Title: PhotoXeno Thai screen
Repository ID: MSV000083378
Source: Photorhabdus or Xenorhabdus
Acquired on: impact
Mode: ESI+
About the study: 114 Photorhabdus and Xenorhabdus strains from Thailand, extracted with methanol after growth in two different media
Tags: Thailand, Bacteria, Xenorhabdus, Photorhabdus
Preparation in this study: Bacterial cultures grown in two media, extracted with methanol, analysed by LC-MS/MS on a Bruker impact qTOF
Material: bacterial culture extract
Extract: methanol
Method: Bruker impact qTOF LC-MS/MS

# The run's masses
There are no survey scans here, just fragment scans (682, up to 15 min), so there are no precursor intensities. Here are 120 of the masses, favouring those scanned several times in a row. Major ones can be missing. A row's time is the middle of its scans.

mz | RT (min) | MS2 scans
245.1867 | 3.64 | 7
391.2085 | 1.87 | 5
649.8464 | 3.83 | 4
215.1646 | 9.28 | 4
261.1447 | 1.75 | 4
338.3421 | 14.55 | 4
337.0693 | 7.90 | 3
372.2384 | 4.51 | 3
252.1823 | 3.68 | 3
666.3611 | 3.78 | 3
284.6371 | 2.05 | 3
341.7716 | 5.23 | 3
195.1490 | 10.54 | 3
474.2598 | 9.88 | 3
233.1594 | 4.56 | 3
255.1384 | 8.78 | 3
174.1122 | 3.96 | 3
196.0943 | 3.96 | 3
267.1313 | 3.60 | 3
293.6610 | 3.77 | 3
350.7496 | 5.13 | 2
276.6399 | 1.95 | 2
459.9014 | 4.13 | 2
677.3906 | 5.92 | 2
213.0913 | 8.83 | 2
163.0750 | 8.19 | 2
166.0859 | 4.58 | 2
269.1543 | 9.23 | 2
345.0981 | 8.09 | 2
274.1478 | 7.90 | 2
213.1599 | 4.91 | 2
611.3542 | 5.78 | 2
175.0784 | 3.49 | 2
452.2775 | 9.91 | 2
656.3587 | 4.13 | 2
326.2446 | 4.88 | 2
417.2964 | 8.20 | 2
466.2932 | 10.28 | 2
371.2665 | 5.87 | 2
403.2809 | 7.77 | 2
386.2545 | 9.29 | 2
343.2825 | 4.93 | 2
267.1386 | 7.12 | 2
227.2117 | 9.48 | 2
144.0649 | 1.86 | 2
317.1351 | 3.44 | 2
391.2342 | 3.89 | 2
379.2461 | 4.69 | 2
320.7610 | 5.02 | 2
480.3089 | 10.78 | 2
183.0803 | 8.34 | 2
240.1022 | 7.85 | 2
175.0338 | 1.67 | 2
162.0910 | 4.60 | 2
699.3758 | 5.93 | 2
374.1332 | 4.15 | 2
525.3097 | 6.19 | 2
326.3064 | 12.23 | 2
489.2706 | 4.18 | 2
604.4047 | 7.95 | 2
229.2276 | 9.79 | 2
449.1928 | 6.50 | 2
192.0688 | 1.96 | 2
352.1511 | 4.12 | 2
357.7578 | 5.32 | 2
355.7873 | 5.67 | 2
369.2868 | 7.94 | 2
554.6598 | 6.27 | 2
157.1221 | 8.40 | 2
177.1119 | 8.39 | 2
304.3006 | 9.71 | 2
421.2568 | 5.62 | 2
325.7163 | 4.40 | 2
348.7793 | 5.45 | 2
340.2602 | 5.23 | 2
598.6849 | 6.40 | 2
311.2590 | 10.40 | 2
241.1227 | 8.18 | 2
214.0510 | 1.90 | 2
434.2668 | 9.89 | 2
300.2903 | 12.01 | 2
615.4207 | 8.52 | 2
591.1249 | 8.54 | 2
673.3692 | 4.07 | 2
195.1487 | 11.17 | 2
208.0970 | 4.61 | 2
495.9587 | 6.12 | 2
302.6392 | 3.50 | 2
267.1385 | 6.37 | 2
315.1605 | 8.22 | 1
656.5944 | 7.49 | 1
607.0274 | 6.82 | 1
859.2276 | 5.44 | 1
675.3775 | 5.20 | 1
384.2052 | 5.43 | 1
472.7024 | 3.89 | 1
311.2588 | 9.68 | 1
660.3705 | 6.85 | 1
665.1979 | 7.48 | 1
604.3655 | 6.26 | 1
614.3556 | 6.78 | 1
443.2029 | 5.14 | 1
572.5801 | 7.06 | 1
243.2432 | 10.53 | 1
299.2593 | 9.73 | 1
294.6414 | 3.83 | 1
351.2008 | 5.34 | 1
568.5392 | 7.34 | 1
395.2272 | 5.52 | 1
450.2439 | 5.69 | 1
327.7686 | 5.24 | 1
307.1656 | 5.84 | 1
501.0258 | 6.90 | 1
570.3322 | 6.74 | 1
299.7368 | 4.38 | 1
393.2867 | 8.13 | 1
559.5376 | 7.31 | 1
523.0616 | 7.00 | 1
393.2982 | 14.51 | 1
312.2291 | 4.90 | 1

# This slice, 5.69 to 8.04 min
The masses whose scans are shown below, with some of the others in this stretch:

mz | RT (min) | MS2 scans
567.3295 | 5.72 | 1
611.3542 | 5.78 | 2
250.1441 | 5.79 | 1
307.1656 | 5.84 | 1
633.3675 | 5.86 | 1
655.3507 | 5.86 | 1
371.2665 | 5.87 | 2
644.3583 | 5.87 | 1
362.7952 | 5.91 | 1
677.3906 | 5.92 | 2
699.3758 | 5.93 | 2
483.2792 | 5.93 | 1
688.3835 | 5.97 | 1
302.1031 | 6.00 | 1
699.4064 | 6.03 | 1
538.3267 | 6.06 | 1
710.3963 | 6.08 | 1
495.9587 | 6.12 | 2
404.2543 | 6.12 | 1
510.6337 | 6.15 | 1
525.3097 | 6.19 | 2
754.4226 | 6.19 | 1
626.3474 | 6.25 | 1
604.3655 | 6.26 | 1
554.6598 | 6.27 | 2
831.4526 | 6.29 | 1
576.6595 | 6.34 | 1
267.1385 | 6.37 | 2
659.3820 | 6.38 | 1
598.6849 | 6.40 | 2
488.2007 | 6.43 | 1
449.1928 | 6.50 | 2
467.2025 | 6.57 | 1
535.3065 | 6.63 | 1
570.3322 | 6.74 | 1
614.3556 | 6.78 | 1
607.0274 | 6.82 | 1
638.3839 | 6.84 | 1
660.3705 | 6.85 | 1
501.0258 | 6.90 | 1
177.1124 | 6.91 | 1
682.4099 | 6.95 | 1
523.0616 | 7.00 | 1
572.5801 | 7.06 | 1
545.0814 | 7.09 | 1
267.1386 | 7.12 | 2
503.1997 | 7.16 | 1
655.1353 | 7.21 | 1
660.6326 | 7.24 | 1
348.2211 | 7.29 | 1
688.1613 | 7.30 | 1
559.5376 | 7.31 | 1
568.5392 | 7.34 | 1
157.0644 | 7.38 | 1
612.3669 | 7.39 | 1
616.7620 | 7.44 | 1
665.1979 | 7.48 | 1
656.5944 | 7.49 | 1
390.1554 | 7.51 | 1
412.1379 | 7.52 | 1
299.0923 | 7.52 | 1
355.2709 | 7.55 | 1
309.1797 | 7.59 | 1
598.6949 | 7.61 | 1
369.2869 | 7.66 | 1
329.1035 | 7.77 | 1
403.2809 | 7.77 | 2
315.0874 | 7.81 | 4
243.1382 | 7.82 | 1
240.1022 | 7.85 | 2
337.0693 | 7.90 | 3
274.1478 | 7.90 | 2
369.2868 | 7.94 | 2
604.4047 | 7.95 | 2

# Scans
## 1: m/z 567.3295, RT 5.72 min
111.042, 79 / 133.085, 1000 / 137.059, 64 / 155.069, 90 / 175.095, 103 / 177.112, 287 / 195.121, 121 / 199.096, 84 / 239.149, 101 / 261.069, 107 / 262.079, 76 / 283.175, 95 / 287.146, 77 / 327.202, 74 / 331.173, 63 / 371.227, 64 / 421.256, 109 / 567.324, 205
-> Ranked ion formulas (unconfirmed): C27H51O12+ 0.09. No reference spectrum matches.

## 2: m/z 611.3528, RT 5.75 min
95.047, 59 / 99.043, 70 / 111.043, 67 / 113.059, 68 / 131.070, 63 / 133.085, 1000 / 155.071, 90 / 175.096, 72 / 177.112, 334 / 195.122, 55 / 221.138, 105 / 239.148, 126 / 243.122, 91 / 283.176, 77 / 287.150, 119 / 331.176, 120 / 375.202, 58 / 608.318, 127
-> Ranked ion formulas (unconfirmed): C36H51O8+ 0.22; C34H52NaO8+ 0.12. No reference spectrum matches.

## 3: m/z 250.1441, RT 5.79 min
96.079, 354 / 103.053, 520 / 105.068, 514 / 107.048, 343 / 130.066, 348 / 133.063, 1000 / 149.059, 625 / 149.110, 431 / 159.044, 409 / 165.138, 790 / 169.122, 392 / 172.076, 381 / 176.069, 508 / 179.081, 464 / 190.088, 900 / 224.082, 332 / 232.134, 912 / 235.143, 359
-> Best ion formula, uncertain: C14H20NO3+.

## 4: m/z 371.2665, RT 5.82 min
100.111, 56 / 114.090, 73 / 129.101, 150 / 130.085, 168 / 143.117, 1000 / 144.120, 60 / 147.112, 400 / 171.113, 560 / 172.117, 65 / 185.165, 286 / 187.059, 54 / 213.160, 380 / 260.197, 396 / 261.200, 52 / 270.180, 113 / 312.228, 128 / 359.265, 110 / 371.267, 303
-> Best ion formula, uncertain: C23H35N2O2+. A better scan would help confirm this.
Fragment ions: 371.267: C23H35N2O2+ (precursor); 312.228: C21H30NO+ (loss of C2H5NO); 260.197: C17H26NO+; 213.160: C11H21N2O2+; 185.165: C10H21N2O+; 171.113: C8H15N2O2+; 147.112: C6H15N2O2+; 143.117: C7H15N2O+; 130.085: C6H12NO2+; 129.101: C6H13N2O+; 114.090: C6H12NO+; 100.111: C6H14N+

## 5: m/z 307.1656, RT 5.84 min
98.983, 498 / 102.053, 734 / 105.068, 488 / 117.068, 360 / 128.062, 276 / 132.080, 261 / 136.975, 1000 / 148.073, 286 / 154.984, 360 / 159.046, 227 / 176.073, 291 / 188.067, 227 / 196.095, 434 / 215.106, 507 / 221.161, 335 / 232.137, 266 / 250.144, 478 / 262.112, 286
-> Precursor loses C2H5NO2 to 232.137. Fragments with one fitting formula: 102.053 C4H8NO2+. No formula scored well. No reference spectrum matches.

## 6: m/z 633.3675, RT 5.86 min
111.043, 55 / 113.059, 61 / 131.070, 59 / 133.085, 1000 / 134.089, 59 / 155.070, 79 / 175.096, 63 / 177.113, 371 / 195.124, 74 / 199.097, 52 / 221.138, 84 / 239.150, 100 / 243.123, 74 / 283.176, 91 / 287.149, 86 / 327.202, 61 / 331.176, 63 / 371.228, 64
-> Best ion formula, uncertain: C28H57O15+. A better scan would help confirm this.
Possible structures for C28H56O15 [M+H]+ (probability): 0.27 COC(=O)CCOCCOCCOCCOCCOCCOCCOCCOCCOCCOCCOCCOCCO; 0.07 CC(=O)OCCOCCOCCOCCOCCOCCOCCOCCOCCOCCOCCOCCOCCO; 0.66 other
Fragment ions: 371.228: C16H35O9+; 331.176: C16H27O7+; 327.202: C14H31O8+; 287.149: C14H23O6+; 283.176: C12H27O7+; 243.123: C12H19O5+; 239.150: C10H23O6+; 221.138: C10H21O5+; 199.097: C10H15O4+; 195.124: C8H19O5+; 175.096: C8H15O4+; 155.070: C8H11O3+; 133.085: C6H13O3+; 131.070: C6H11O3+; 113.059: C6H9O2+; 111.043: C6H7O2+

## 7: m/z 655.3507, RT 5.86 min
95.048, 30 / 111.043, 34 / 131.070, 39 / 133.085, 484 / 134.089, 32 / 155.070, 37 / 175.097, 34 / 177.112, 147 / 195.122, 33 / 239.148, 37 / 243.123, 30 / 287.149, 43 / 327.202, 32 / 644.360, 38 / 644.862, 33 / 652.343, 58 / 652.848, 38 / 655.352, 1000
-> Likely formula C30H54O15 ([M+H]+, ion C30H55O15+).
Fragment ions: 655.352: C30H55O15+ (precursor); 327.202: C14H31O8+; 287.149: C14H23O6+; 243.123: C12H19O5+; 239.148: C10H23O6+; 195.122: C8H19O5+; 175.097: C8H15O4+; 155.070: C8H11O3+; 133.085: C6H13O3+; 131.070: C6H11O3+; 111.043: C6H7O2+; 95.048: C6H7O+

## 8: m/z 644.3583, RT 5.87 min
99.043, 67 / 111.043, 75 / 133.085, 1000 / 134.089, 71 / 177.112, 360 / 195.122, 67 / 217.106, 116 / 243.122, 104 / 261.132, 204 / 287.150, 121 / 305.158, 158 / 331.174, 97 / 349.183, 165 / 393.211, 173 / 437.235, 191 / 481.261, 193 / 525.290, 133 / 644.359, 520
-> Ranked ion formulas (unconfirmed): C32H54NO12+ 0.13. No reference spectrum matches.

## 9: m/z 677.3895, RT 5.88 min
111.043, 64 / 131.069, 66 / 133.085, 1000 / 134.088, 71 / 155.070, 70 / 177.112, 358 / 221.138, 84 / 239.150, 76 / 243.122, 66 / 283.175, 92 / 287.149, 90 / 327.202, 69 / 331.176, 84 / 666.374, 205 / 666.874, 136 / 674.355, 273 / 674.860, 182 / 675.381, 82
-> Ranked ion formulas (unconfirmed): C30H61O16+ 0.10. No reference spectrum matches.

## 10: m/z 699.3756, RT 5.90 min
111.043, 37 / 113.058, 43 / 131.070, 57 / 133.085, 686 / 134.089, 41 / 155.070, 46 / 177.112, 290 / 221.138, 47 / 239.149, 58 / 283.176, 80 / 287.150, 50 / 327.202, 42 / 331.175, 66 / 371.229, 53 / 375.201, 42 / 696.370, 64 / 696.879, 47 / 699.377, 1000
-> Ranked ion formulas (unconfirmed): C32H59O16+ 0.30. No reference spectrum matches.

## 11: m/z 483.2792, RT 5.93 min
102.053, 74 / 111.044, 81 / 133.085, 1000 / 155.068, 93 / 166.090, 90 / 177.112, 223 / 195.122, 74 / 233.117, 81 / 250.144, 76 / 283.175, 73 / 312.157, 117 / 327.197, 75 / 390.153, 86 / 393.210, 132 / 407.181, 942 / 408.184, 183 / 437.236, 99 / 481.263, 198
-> Fragments with one fitting formula: 102.053 C4H8NO2+. No formula scored well. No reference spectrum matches.

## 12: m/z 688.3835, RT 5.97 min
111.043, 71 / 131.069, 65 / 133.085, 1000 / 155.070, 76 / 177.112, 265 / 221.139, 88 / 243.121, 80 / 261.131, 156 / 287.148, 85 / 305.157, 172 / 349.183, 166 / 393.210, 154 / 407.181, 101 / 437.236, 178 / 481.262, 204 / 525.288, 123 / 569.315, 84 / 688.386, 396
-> Ranked ion formulas (unconfirmed): C34H58NO13+ 0.12; C41H54NO8+ 0.09. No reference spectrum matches.

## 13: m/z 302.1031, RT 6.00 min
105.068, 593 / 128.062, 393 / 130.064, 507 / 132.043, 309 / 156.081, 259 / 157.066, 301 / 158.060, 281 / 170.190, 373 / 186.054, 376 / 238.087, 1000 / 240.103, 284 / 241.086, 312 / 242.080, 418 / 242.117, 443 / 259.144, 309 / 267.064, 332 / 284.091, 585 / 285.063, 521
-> Precursor loses H2O to 284.091, H2O + NH3 to 267.064, C2H4O2 to 242.080, CH2O2 + H2O to 238.087. Ranked ion formulas (unconfirmed): C16H16NO5+ 0.52; C13H20NO5S+ 0.39. Top candidate: [M+H]+ of C16H15NO5. If C16H16NO5+: assigned product ions: 284.091 C16H14NO4+, 267.064 C16H11O4+, 242.080 C14H12NO3+, 241.086 C15H13O3+, 240.103 C15H14NO2+, 238.087 C15H12NO2+, 186.054 C11H8NO2+, 158.060 C10H8NO+, 157.066 C11H9O+, 156.081 C11H10N+, 132.043 C8H6NO+, 130.064 C9H8N+, 105.068 C8H9+. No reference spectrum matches.

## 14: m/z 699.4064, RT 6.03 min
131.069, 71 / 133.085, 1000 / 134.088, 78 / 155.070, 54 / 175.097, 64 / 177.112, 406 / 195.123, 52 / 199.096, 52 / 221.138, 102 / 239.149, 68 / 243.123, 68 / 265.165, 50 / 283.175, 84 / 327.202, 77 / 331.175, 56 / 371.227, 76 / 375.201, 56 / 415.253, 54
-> Ranked ion formulas (unconfirmed): C40H59O10+ 0.19. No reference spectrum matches.

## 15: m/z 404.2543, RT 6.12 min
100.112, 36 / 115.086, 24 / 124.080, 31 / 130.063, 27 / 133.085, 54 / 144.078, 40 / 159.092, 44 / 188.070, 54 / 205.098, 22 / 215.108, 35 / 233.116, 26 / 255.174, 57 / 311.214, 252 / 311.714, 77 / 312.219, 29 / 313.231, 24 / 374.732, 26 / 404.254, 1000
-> Fragments with one fitting formula: 115.086 C5H11N2O+, 100.112 C6H14N+. No formula scored well. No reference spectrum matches.

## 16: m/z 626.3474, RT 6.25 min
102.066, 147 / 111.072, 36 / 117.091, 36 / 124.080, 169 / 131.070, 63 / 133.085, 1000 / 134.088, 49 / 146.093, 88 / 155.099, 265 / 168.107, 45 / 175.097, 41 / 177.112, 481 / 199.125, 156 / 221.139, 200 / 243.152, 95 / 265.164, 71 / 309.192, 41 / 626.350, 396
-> Best ion formula, uncertain: C30H53NNaO11+. This ion alone may not settle the call.
Fragment ions: 626.350: C30H53NNaO11+ (precursor); 265.164: C12H25O6+; 221.139: C10H21O5+; 146.093: C8H13NNa+; 133.085: C6H13O3+; 131.070: C6H11O3+

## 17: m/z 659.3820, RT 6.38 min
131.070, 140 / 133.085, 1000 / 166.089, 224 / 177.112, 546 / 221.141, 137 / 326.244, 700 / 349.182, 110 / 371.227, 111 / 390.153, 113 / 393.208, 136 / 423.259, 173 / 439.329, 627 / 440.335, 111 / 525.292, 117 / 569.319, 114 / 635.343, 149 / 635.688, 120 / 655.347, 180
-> Best ion formula, uncertain: C32H51N8O7+. This spectrum alone may not be enough to confirm it.
Possible structures for C32H50N8O7 [M+H]+ (probability): 0.18 CC(C)CC(NC(=O)C(Cc1cnc[nH]1)NC(=O)C(N)C(C)C)C(=O)N1CCCC1C(=O)N1CCCC1C(=O)N1CCCC1C(=O)O; 0.03 CCC(C)C(NC(=O)C(Cc1cnc[nH]1)NC(=O)C(N)C(C)C)C(=O)N1CCCC1C(=O)N1CCCC1C(=O)N1CCCC1C(=O)O (in silico); 0.79 other
Fragment ions: 569.319: C28H41N8O5+ (loss of C4H10O2); 131.070: C6H11O3+

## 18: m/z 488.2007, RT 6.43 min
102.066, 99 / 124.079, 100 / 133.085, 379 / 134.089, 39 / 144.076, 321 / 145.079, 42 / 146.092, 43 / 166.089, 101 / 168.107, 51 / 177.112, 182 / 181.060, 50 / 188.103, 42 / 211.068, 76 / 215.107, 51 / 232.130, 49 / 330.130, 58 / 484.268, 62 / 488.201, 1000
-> Likely formula C22H31N3O8 ([M+Na]+, ion C22H31N3NaO8+). This ion alone may not settle the call.
Fragment ions: 488.201: C22H31N3NaO8+ (precursor); 215.107: C14H15O2+; 133.085: C6H13O3+; 102.066: C3H8N3O+

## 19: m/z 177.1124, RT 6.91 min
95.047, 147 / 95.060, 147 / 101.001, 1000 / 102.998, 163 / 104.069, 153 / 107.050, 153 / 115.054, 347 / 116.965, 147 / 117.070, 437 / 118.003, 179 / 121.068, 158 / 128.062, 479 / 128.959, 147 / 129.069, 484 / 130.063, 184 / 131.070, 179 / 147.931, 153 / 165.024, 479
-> Precursor loses C2H6O to 131.070. No formula scored well. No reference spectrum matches.

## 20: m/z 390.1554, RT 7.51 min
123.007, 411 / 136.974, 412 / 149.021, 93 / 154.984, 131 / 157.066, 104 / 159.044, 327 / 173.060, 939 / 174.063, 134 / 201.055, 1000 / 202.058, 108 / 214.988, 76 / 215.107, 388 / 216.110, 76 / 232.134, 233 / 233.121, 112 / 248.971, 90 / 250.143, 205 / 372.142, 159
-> Best ion formula, uncertain: C20H24NO7+.
Fragment ions: 372.142: C20H22NO6+ (loss of H2O); 250.143: C14H20NO3+; 232.134: C14H18NO2+; 215.107: C14H15O2+; 201.055: C12H9O3+; 173.060: C11H9O2+; 159.044: C10H7O2+; 149.021: C8H5O3+

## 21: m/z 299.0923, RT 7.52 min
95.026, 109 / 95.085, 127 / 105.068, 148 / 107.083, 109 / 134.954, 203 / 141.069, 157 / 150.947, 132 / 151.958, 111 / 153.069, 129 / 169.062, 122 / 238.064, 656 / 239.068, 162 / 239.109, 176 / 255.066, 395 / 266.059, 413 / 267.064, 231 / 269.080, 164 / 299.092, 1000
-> Best ion formula, uncertain: C17H15O5+.
Fragment ions: 299.092: C17H15O5+ (precursor); 269.080: C16H13O4+ (loss of CH2O); 267.064: C16H11O4+ (loss of CH4O); 255.066: C15H11O4+ (loss of C2H4O); 169.062: C12H9O+; 153.069: C12H9+; 141.069: C11H9+; 105.068: C8H9+

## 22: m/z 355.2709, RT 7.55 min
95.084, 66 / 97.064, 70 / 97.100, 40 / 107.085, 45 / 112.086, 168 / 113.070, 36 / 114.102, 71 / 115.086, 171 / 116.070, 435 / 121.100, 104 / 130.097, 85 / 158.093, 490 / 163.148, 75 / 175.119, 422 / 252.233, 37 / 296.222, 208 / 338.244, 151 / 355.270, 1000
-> Likely formula C18H34N4O3 ([M+H]+, ion C18H35N4O3+). A better scan would help confirm this.
Fragment ions: 355.270: C18H35N4O3+ (precursor); 338.244: C18H32N3O3+ (loss of NH3); 296.222: C17H30NO3+ (loss of CH5N3); 252.233: C16H30NO+; 175.119: C6H15N4O2+; 163.148: C12H19+; 130.097: C5H12N3O+; 121.100: C9H13+; 116.070: C5H10NO2+; 115.086: C5H11N2O+; 114.102: C5H12N3+; 113.070: C5H9N2O+; 112.086: C5H10N3+; 107.085: C8H11+; 97.100: C7H13+; 97.064: C6H9O+; 95.084: C7H11+

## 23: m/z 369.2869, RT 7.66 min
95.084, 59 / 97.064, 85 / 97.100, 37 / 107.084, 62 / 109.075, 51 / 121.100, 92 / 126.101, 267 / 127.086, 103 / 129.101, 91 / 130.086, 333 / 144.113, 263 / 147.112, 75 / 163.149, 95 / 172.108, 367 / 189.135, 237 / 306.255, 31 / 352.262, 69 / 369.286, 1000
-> Likely formula C19H36N4O3 ([M+H]+, ion C19H37N4O3+). Likely class: Carboxylic acids and derivatives.
Fragment ions: 369.286: C19H37N4O3+ (precursor); 352.262: C19H34N3O3+ (loss of NH3); 306.255: C18H32N3O+ (loss of CH5NO2); 147.112: C6H15N2O2+; 144.113: C6H14N3O+; 130.086: C6H12NO2+; 129.101: C6H13N2O+; 127.086: C6H11N2O+; 126.101: C6H12N3+; 121.100: C9H13+; 109.075: C6H9N2+; 107.084: C8H11+; 97.100: C7H13+; 97.064: C6H9O+; 95.084: C7H11+

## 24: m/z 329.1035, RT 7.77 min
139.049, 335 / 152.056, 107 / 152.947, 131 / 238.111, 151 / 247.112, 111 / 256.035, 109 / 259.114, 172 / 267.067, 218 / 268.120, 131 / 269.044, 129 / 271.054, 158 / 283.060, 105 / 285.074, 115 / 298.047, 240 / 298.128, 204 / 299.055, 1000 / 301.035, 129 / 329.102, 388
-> Best ion formula, uncertain: C18H17O6+. A better scan would help confirm this.

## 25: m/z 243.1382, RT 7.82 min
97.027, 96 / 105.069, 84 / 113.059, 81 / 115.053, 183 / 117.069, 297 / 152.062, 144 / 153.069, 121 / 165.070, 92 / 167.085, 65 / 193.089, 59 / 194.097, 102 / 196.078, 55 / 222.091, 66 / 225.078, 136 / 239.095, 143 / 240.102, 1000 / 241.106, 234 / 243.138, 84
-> Best ion formula, uncertain: C16H19O2+. A better scan would help confirm this. Some main peaks are unassigned, so the spectrum may be mixed.

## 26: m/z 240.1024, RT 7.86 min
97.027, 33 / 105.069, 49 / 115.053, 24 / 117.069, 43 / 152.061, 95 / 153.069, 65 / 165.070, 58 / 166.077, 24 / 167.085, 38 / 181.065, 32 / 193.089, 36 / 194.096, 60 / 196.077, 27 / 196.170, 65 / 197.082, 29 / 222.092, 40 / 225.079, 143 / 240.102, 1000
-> Best ion formula, uncertain: C15H14NO2+. A better scan would help confirm this.
Fragment ions: 240.102: C15H14NO2+ (precursor); 222.092: C15H12NO+ (loss of H2O); 194.096: C14H12N+ (loss of CH2O2); 181.065: C13H9O+ (loss of C2H5NO); 167.085: C13H11+ (loss of C2H3NO2); 165.070: C13H9+ (loss of C2H5NO2); 153.069: C12H9+ (loss of C3H5NO2); 117.069: C9H9+; 115.053: C9H7+; 105.069: C8H9+; 97.027: C5H5O2+

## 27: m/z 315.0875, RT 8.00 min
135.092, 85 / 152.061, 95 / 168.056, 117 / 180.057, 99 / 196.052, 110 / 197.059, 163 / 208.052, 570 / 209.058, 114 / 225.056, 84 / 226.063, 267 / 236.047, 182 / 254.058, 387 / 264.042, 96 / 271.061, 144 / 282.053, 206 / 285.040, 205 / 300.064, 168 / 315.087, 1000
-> Ranked ion formulas (unconfirmed): C17H16ClN2O2+ 0.48; C17H15O6+ 0.10. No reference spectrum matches.

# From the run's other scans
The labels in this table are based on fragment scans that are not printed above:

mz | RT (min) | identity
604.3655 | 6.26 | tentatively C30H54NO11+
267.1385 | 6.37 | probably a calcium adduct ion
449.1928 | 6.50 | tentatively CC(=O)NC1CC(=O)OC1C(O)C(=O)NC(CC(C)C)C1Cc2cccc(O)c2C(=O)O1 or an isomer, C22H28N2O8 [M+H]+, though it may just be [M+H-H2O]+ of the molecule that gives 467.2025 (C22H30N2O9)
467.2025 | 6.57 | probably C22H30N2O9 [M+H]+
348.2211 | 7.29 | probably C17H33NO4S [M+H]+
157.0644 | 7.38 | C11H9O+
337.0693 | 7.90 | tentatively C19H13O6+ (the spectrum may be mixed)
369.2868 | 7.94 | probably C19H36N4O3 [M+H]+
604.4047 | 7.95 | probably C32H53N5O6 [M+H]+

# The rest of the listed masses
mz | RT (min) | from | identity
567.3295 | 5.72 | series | likely an ethoxylated polymer, in a series with steps of C2H4O
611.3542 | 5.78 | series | likely an ethoxylated polymer, in a series with steps of C2H4O
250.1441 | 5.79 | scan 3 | tentatively C14H20NO3+
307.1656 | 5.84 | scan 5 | not assigned
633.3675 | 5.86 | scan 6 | tentatively C28H57O15+, in a PEG-type series, so probably a contaminant
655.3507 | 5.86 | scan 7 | probably C30H54O15 [M+H]+, in a PEG-type series, so probably a contaminant
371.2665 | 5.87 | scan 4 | tentatively C23H35N2O2+
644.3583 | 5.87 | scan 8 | not assigned
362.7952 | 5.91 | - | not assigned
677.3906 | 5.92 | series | likely an ethoxylated polymer, in a series with steps of C2H4O
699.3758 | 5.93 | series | likely an ethoxylated polymer, in a series with steps of C2H4O
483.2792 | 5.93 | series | likely an ethoxylated polymer, in a series with steps of C2H4O
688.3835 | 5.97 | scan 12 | not assigned
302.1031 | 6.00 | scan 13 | not assigned
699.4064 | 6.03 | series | likely an ethoxylated polymer, in a series with steps of C2H4O
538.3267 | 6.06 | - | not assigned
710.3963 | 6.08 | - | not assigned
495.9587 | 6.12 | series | likely an ethoxylated polymer, in a series with steps of C2H4O
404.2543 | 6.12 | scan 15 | not assigned
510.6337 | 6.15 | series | likely an ethoxylated polymer, in a series with steps of C2H4O
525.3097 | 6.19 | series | likely an ethoxylated polymer, in a series with steps of C2H4O
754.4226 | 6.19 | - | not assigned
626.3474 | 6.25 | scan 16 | tentatively C30H53NNaO11+
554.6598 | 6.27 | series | likely an ethoxylated polymer, in a series with steps of C2H4O
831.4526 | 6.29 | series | likely an ethoxylated polymer, in a series with steps of C2H4O
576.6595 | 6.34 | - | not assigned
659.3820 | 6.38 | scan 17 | tentatively C32H51N8O7+
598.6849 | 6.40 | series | likely an ethoxylated polymer, in a series with steps of C2H4O
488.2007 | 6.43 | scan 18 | probably C22H31N3O8 [M+Na]+
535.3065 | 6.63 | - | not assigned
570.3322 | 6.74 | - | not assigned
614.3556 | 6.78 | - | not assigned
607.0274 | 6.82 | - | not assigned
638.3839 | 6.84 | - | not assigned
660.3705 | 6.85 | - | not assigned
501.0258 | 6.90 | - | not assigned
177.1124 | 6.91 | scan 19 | not assigned
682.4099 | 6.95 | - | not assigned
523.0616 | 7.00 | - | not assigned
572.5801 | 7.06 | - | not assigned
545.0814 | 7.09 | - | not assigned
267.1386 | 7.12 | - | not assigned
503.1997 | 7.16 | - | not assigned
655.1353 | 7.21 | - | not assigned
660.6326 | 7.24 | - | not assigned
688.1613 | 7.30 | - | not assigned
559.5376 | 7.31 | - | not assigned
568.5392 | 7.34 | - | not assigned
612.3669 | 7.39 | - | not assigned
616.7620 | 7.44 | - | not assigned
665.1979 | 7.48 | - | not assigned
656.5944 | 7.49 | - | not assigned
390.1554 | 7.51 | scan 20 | tentatively C20H24NO7+
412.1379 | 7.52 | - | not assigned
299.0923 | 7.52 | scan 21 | tentatively C17H15O5+
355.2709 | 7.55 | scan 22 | probably C18H34N4O3 [M+H]+
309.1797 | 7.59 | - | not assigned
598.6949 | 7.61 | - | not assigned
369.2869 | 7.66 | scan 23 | probably C19H36N4O3 [M+H]+
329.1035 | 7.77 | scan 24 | tentatively C18H17O6+
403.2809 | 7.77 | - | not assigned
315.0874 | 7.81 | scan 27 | not assigned
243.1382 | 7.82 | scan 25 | tentatively C16H19O2+ (the spectrum may be mixed)
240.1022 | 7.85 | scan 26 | tentatively C15H14NO2+
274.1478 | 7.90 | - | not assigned